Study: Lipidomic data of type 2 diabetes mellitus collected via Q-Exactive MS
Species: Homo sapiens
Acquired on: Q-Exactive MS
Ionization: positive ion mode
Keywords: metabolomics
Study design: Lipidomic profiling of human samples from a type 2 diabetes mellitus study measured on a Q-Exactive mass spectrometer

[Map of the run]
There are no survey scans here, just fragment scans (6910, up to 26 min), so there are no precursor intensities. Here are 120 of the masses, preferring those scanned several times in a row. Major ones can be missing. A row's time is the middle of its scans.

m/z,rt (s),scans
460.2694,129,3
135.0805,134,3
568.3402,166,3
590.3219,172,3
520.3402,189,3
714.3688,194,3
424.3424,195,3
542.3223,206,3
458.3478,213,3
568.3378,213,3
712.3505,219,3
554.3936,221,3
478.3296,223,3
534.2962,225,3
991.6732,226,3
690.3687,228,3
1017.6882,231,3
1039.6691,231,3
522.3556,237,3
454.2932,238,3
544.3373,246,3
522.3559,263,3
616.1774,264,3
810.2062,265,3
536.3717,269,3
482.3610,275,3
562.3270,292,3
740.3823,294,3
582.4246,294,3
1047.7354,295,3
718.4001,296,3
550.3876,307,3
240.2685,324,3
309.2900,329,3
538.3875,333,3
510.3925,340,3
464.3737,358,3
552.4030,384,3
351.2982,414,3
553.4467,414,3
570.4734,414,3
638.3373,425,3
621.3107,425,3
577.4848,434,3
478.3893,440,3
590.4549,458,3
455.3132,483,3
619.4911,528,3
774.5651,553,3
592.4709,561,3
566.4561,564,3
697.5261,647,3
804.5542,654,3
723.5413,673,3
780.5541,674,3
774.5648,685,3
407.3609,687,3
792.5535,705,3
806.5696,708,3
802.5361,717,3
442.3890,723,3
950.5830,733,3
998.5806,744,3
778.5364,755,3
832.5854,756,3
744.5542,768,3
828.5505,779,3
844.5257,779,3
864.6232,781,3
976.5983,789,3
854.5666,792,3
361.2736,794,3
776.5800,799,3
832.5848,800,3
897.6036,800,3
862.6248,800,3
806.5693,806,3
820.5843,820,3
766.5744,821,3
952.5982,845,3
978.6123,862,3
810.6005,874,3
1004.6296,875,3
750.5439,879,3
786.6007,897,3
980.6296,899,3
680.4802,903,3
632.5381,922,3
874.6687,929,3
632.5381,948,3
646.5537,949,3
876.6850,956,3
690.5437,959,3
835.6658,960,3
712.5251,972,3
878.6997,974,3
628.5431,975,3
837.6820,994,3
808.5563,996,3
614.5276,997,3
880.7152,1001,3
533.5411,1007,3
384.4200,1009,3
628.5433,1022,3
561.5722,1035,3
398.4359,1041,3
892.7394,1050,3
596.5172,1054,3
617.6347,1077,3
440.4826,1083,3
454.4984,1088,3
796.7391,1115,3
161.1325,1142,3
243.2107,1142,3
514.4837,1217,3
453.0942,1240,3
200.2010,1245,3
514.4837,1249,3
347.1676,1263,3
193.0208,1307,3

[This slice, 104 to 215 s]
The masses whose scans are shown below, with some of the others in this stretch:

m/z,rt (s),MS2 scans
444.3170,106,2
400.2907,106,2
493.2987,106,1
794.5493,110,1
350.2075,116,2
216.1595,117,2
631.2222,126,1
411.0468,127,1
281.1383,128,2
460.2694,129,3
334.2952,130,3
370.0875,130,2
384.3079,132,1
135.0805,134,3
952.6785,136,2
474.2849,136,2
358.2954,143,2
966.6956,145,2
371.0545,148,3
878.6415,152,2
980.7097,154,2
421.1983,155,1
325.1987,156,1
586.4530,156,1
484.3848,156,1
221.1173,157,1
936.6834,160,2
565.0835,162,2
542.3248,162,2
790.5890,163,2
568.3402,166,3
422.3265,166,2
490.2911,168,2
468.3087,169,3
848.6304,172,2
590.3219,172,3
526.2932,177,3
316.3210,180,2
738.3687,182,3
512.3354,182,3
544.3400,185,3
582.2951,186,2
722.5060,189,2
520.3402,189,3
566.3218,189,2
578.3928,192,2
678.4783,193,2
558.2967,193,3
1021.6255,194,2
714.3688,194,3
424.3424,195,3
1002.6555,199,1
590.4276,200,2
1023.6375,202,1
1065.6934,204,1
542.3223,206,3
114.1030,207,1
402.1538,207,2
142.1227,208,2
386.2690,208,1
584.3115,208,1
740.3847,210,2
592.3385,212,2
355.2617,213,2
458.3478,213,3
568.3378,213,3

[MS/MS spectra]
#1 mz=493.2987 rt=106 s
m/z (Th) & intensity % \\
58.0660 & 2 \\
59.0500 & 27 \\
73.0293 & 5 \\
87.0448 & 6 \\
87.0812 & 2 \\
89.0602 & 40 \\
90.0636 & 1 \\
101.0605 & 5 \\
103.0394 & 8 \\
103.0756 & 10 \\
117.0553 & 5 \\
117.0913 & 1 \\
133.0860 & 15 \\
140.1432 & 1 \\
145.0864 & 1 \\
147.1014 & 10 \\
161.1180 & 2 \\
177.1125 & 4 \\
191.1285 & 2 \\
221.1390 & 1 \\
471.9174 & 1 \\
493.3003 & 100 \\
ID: Tentative composition C22H46NaO10+. This ion alone may not settle the call. Estimated probability 0.71.
Peak formulas, by exact mass:
  493.3003 = C22H46NaO10+ precursor
  191.1285 = C9H19O4+
  177.1125 = C8H17O4+
  161.1180 = C8H17O3+
  147.1014 = C7H15O3+
  133.0860 = C6H13O3+
  117.0553 = C5H9O3+
  103.0756 = C5H11O2+
  103.0394 = C4H7O3+
  101.0605 = C5H9O2+
  89.0602 = C4H9O2+
  87.0812 = C5H11O+
  87.0448 = C4H7O2+
  73.0293 = C3H5O2+
  59.0500 = C3H7O+

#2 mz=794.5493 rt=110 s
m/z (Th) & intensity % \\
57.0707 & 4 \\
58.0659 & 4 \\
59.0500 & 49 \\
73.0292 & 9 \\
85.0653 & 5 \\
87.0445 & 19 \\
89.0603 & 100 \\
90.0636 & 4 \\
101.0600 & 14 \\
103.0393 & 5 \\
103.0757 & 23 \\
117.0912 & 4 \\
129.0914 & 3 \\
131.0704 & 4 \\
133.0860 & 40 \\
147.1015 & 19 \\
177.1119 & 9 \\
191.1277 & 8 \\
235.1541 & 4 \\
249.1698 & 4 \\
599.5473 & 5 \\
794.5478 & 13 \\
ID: Fragments with one fitting formula: 133.0860 C6H13O3+, 103.0757 C5H11O2+, 103.0393 C4H7O3+, 101.0600 C5H9O2+, 89.0603 C4H9O2+, 87.0445 C4H7O2+, 73.0292 C3H5O2+.

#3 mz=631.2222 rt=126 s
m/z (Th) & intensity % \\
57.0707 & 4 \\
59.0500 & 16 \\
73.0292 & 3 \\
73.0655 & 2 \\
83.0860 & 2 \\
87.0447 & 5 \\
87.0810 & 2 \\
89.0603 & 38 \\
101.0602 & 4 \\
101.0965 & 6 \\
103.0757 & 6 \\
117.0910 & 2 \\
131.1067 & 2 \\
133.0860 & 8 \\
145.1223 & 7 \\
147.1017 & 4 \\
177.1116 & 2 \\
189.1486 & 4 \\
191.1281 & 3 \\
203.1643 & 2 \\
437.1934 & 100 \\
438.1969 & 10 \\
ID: Fragments with one fitting formula: 133.0860 C6H13O3+, 103.0757 C5H11O2+, 101.0965 C6H13O+, 89.0603 C4H9O2+.

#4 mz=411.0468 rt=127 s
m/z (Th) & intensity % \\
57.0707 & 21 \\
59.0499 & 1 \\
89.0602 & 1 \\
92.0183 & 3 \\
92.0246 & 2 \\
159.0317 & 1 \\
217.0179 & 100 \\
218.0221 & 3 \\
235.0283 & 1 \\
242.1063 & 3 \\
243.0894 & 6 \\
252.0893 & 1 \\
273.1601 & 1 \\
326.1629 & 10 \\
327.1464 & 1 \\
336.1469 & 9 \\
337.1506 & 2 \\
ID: Formula candidates: C11H17N4O9P2+, score 0.43.

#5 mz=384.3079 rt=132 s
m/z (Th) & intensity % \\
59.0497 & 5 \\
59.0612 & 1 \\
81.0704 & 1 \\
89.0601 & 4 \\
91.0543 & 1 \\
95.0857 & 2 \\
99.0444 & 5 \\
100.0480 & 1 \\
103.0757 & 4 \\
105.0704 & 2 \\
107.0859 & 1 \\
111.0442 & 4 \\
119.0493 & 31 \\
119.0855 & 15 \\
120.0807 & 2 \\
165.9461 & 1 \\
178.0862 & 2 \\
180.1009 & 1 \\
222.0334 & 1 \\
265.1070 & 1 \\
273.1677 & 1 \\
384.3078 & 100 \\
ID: Tentative composition C20H43NNaO4+. This ion alone may not settle the call. Estimated probability 0.73.
Peak formulas, by exact mass:
  384.3078 = C20H43NNaO4+ precursor
  120.0807 = C8H10N+
  119.0855 = C9H11+
  111.0442 = C6H7O2+
  107.0859 = C8H11+
  105.0704 = C8H9+
  103.0757 = C5H11O2+
  99.0444 = C5H7O2+
  95.0857 = C7H11+
  59.0497 = C3H7O+

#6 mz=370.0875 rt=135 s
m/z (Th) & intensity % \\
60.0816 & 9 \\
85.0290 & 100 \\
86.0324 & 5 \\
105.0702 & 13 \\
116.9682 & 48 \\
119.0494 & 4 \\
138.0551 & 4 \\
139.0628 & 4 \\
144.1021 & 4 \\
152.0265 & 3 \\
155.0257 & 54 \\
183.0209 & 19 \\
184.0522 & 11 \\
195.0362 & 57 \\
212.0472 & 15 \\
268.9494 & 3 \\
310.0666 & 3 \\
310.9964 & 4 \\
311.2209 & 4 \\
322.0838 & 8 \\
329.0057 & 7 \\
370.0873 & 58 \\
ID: Likely formula C17H20ClNO4S ([M+H]+, ion C17H21ClNO4S+). Estimated probability 0.74. Class: Carboxylic acids and derivatives.
Peak formulas, by exact mass:
  370.0873 = C17H21ClNO4S+ precursor
  212.0472 = C10H11ClNO2+
  195.0362 = C9H9NO2S+•
  184.0522 = C9H11ClNO+
  183.0209 = C9H8ClO2+
  155.0257 = C8H8ClO+
  105.0702 = C8H9+
  85.0290 = C4H5O2+
  60.0816 = C3H10N+
Structure candidates for C17H20ClNO4S [M+H]+, most likely first:
  COC(=O)C(c1ccccc1Cl)N1CCC(SC)C(=CC(=O)O)C1 (in silico), p=17%
  other, p=83%

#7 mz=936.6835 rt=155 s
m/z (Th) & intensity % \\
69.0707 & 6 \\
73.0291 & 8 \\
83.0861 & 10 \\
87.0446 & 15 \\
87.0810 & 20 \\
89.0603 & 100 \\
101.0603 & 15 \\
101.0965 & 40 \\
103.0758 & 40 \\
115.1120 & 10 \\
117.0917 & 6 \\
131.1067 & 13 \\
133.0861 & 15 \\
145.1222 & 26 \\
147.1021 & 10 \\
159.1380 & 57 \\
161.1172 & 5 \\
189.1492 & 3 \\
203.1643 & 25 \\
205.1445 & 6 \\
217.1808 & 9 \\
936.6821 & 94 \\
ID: Tentative composition C46H98NO17+. This spectrum alone may not be enough to confirm it. Estimated probability 0.65.
Peak formulas, by exact mass:
  936.6821 = C46H98NO17+ precursor
  217.1808 = C12H25O3+
  205.1445 = C10H21O4+
  203.1643 = C11H23O3+
  161.1172 = C8H17O3+
  159.1380 = C9H19O2+
  147.1021 = C7H15O3+
  145.1222 = C8H17O2+
  133.0861 = C6H13O3+
  131.1067 = C7H15O2+
  117.0917 = C6H13O2+
  115.1120 = C7H15O+
  103.0758 = C5H11O2+
  101.0965 = C6H13O+
  101.0603 = C5H9O2+
  89.0603 = C4H9O2+
  87.0810 = C5H11O+
  87.0446 = C4H7O2+
  83.0861 = C6H11+
  73.0291 = C3H5O2+
  69.0707 = C5H9+

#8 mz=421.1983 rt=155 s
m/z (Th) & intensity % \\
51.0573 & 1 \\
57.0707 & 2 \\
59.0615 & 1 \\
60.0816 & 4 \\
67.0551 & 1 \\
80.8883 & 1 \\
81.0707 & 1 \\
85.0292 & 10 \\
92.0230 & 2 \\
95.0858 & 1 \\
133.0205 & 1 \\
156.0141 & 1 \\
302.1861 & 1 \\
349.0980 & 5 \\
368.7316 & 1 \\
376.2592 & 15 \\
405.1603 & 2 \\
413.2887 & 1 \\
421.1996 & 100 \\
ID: Fragments with one fitting formula: 95.0858 C7H11+, 85.0292 C4H5O2+, 81.0707 C6H9+, 60.0816 C3H10N+.

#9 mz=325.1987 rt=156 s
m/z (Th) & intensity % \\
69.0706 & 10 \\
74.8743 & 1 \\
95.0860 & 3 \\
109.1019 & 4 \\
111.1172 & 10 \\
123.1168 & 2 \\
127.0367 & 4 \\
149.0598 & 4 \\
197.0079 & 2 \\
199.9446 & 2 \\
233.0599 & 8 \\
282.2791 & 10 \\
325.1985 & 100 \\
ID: Likely formula C16H30O5 ([M+Na]+, ion C16H30NaO5+). This ion alone may not settle the call. Estimated probability 0.86.
Peak formulas, by exact mass:
  325.1985 = C16H30NaO5+ precursor
  149.0598 = C9H9O2+
  127.0367 = C4H8NaO3+
  123.1168 = C9H15+
  111.1172 = C8H15+
  109.1019 = C8H13+
  95.0860 = C7H11+
  69.0706 = C5H9+

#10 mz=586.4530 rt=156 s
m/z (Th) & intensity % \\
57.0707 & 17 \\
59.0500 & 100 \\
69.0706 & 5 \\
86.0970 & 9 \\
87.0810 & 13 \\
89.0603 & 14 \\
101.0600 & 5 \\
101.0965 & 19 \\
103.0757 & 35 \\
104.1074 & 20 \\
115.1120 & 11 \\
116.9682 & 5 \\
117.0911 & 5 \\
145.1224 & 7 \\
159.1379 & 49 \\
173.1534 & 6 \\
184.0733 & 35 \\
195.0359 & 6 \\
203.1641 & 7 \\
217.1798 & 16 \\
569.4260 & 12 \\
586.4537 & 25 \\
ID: Fragments with one fitting formula: 145.1224 C8H17O2+, 117.0911 C6H13O2+, 115.1120 C7H15O+, 104.1074 C5H14NO+, 103.0757 C5H11O2+, 101.0965 C6H13O+, 89.0603 C4H9O2+, 87.0810 C5H11O+, 86.0970 C5H12N+.

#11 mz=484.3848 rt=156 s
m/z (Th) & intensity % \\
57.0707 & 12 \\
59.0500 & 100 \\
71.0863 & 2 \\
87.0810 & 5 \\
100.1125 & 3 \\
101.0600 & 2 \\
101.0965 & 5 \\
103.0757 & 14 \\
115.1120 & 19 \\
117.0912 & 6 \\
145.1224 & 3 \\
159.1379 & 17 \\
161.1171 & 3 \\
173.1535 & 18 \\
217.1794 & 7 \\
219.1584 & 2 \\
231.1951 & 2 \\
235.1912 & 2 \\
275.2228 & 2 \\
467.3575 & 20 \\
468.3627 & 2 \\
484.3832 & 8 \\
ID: Tentative composition C24H54NO8+. Estimated probability 0.52.
Peak formulas, by exact mass:
  484.3832 = C24H54NO8+ precursor
  173.1535 = C10H21O2+
  159.1379 = C9H19O2+
  117.0912 = C6H13O2+
  115.1120 = C7H15O+
  103.0757 = C5H11O2+
  101.0965 = C6H13O+
  87.0810 = C5H11O+
  59.0500 = C3H7O+
  57.0707 = C4H9+

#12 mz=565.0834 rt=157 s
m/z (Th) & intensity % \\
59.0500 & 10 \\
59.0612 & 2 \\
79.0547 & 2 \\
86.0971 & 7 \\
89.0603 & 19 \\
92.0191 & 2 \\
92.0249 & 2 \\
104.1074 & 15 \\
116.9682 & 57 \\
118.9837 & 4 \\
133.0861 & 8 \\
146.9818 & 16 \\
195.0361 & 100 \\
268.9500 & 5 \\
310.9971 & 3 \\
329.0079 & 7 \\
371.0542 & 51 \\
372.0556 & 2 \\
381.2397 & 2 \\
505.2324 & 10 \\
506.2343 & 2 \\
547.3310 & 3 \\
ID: Fragments with one fitting formula: 133.0861 C6H13O3+, 104.1074 C5H14NO+, 89.0603 C4H9O2+, 86.0971 C5H12N+.

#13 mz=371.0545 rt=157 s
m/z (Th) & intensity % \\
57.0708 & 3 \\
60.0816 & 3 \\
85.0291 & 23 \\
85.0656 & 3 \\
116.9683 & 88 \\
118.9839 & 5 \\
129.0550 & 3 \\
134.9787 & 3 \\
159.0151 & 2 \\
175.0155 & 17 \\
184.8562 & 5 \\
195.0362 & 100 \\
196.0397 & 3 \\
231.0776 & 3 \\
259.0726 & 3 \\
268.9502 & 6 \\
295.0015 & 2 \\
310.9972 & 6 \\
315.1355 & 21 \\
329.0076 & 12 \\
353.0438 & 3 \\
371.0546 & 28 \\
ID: Reads as metal adduct ion. Estimated probability 0.78.

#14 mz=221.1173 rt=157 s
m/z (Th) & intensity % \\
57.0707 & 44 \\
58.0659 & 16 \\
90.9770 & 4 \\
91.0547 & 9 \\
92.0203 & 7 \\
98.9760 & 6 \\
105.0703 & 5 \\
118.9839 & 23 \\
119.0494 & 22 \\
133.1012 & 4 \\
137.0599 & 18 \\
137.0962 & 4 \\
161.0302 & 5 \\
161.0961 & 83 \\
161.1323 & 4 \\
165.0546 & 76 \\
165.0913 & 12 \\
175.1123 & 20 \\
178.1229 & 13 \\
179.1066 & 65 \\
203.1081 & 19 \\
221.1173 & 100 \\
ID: Likely formula C13H16O3 ([M+H]+, ion C13H17O3+). Estimated probability 0.73.
Peak formulas, by exact mass:
  221.1173 = C13H17O3+ precursor
  203.1081 = C13H15O2+
  179.1066 = C11H15O2+
  175.1123 = C12H15O+
  165.0913 = C10H13O2+
  165.0546 = C9H9O3+
  161.0961 = C11H13O+
  137.0962 = C9H13O+
  137.0599 = C8H9O2+
  133.1012 = C10H13+
  119.0494 = C8H7O+
  105.0703 = C8H9+
  91.0547 = C7H7+
  57.0707 = C4H9+

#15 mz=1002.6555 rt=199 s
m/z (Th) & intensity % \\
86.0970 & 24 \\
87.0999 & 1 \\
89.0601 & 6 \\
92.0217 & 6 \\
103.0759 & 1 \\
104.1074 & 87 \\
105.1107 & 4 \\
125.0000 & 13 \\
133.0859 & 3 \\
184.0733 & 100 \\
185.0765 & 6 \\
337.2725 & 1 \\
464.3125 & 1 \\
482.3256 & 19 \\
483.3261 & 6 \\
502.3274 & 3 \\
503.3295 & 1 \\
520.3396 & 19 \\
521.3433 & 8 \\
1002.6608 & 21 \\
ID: Fragments with one fitting formula: 104.1074 C5H14NO+, 89.0601 C4H9O2+, 86.0970 C5H12N+.

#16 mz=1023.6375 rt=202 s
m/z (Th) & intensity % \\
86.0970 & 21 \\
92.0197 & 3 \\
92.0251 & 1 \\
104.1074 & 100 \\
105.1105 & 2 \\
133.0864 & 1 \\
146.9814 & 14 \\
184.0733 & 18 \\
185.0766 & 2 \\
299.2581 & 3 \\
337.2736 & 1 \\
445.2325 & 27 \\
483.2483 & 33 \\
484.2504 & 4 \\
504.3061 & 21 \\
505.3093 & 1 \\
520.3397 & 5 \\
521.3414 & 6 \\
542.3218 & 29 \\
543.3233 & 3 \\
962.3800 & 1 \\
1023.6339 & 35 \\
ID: Fragments with one fitting formula: 104.1074 C5H14NO+, 86.0970 C5H12N+.

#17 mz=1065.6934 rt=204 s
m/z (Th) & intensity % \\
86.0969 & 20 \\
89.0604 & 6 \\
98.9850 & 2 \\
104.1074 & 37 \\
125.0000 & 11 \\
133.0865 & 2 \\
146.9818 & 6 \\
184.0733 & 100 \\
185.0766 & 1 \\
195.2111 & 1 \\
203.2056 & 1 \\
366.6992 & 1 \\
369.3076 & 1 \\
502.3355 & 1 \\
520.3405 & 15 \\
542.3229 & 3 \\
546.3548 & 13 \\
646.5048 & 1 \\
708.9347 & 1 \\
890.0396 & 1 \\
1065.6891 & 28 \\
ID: Fragments with one fitting formula: 104.1074 C5H14NO+, 89.0604 C4H9O2+, 86.0969 C5H12N+.

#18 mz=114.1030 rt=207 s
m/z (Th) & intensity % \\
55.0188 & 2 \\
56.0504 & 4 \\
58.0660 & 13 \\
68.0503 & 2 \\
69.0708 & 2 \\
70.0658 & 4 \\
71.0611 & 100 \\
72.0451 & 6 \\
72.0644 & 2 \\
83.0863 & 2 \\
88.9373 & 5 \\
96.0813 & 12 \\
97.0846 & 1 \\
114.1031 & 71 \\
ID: Likely formula C5H11N3 ([M+H]+, ion C5H12N3+). Estimated probability 0.73.
Peak formulas, by exact mass:
  114.1031 = C5H12N3+ precursor
  71.0611 = C3H7N2+
  58.0660 = C3H8N+

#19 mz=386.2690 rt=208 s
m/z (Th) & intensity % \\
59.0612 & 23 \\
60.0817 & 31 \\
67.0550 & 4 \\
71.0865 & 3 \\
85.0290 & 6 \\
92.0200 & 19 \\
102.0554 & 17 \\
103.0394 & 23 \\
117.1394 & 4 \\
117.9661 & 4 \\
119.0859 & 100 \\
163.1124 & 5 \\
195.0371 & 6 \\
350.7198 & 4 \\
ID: Fragments with one fitting formula: 119.0859 C9H11+, 103.0394 C4H7O3+, 102.0554 C4H8NO2+, 85.0290 C4H5O2+.

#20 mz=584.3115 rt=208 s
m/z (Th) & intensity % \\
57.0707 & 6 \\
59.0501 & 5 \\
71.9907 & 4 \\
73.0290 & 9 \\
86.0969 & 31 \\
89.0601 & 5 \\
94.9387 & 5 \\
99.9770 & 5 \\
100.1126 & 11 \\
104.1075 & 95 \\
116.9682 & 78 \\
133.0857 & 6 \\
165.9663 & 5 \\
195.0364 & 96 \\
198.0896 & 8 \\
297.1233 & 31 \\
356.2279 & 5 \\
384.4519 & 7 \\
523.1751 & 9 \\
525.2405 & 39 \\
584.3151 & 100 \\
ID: A weak lead: LPC 20:3, C28H52NO7P, [M+K]+. This ion alone may not settle the call. Estimated probability 0.53.
Peak formulas, by exact mass:
  584.3151 = C28H52KNO7P+ precursor
  525.2405 = C25H43KO7P+
  165.9663 = CH6KNO4P+
  104.1075 = C5H14NO+
  100.1126 = C6H14N+
  86.0969 = C5H12N+
  73.0290 = C3H5O2+
  59.0501 = C3H7O+
  57.0707 = C4H9+

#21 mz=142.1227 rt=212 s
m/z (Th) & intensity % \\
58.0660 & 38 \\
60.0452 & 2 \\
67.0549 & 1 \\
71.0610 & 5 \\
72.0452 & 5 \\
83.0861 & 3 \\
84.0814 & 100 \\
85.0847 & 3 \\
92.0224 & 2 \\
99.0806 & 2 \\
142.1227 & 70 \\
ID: Likely formula C8H15NO ([M+H]+, ion C8H16NO+). Estimated probability 0.72.
Peak formulas, by exact mass:
  142.1227 = C8H16NO+ precursor
  84.0814 = C5H10N+
  72.0452 = C3H6NO+
  58.0660 = C3H8N+

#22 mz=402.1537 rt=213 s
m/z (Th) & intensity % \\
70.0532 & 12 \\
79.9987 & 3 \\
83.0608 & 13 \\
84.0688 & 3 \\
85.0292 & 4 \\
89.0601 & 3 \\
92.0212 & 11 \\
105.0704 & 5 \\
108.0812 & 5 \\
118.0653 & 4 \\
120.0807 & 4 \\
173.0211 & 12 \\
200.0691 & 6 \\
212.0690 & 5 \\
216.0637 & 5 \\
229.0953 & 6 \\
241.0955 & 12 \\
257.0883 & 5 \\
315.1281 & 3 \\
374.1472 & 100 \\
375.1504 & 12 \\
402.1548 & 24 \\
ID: Fragments with one fitting formula: 105.0704 C8H9+, 83.0608 C4H7N2+.

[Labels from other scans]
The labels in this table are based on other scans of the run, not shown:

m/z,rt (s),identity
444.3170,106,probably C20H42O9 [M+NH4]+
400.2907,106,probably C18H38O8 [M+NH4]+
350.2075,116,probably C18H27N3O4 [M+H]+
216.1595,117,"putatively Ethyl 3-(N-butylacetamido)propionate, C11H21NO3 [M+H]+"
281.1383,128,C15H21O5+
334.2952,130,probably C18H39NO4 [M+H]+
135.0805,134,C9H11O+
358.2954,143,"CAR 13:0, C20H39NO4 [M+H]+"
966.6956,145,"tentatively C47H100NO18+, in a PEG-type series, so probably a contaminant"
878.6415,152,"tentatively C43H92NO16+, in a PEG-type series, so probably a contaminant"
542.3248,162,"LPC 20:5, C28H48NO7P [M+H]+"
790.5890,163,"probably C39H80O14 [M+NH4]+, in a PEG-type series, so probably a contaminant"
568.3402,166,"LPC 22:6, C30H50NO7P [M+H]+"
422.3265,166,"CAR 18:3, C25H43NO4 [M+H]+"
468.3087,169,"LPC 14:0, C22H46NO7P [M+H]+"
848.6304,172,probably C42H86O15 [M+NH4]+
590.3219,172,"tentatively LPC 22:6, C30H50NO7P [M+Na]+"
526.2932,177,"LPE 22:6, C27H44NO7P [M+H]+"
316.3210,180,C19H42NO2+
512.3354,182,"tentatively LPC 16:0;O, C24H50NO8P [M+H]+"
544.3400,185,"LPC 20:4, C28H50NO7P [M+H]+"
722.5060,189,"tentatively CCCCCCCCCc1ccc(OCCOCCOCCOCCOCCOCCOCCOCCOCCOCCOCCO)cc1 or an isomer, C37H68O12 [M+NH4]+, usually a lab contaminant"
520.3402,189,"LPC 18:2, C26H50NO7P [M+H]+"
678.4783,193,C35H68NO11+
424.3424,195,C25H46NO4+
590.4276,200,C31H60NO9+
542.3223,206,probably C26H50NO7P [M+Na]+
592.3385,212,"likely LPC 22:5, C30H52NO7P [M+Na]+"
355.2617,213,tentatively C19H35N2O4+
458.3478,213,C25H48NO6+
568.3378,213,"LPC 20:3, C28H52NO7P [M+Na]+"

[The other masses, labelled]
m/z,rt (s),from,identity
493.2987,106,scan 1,tentatively C22H46NaO10+
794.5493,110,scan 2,unassigned
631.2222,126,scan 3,unassigned
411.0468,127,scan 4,unassigned
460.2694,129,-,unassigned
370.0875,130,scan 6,probably C17H20ClNO4S [M+H]+
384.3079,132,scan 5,tentatively C20H43NNaO4+
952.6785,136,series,"likely a PEG-type polymer or detergent, one of a series with steps of C2H4O"
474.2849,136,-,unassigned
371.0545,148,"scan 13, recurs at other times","probably a metal adduct ion (perhaps background, or a peak's tail)"
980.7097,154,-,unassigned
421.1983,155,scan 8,unassigned
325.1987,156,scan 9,probably C16H30O5 [M+Na]+
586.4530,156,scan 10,unassigned
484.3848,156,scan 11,tentatively C24H54NO8+
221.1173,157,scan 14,probably C13H16O3 [M+H]+
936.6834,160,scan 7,tentatively C46H98NO17+
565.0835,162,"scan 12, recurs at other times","unassigned (perhaps background, or a peak's tail)"
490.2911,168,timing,probably [M+Na]+ of the molecule that gives 468.3087 (LPC 14:0)
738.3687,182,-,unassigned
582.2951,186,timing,probably [M+K]+ of the molecule that gives 544.3400 (LPC 20:4)
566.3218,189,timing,probably [M+Na]+ of the molecule that gives 544.3400 (LPC 20:4)
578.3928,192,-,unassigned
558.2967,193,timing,probably [M+K]+ of the molecule that gives 520.3402 (LPC 18:2)
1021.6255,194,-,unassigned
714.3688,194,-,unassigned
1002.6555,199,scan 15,unassigned
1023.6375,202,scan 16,unassigned
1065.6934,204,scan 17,unassigned
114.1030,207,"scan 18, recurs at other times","probably C5H11N3 [M+H]+ (perhaps background, or a peak's tail)"
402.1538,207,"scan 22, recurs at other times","unassigned (perhaps background, or a peak's tail)"
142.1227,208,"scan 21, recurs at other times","probably C8H15NO [M+H]+ (perhaps background, or a peak's tail)"
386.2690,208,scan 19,unassigned
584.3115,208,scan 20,"tentatively LPC 20:3, C28H52NO7P [M+K]+"
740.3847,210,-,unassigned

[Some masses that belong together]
- At 169 s, 2 masses probably come from one molecule, LPC 14:0 (C22H46NO7P): 468.3087 [M+H]+ and 490.2911 [M+Na]+.
- At 185 s, 3 masses probably come from one molecule, LPC 20:4 (C28H50NO7P): 544.3400 [M+H]+, 566.3218 [M+Na]+ and 582.2951 [M+K]+.
- At 189 s, 2 masses probably come from one molecule, LPC 18:2 (C26H50NO7P): 520.3402 [M+H]+ and 558.2967 [M+K]+.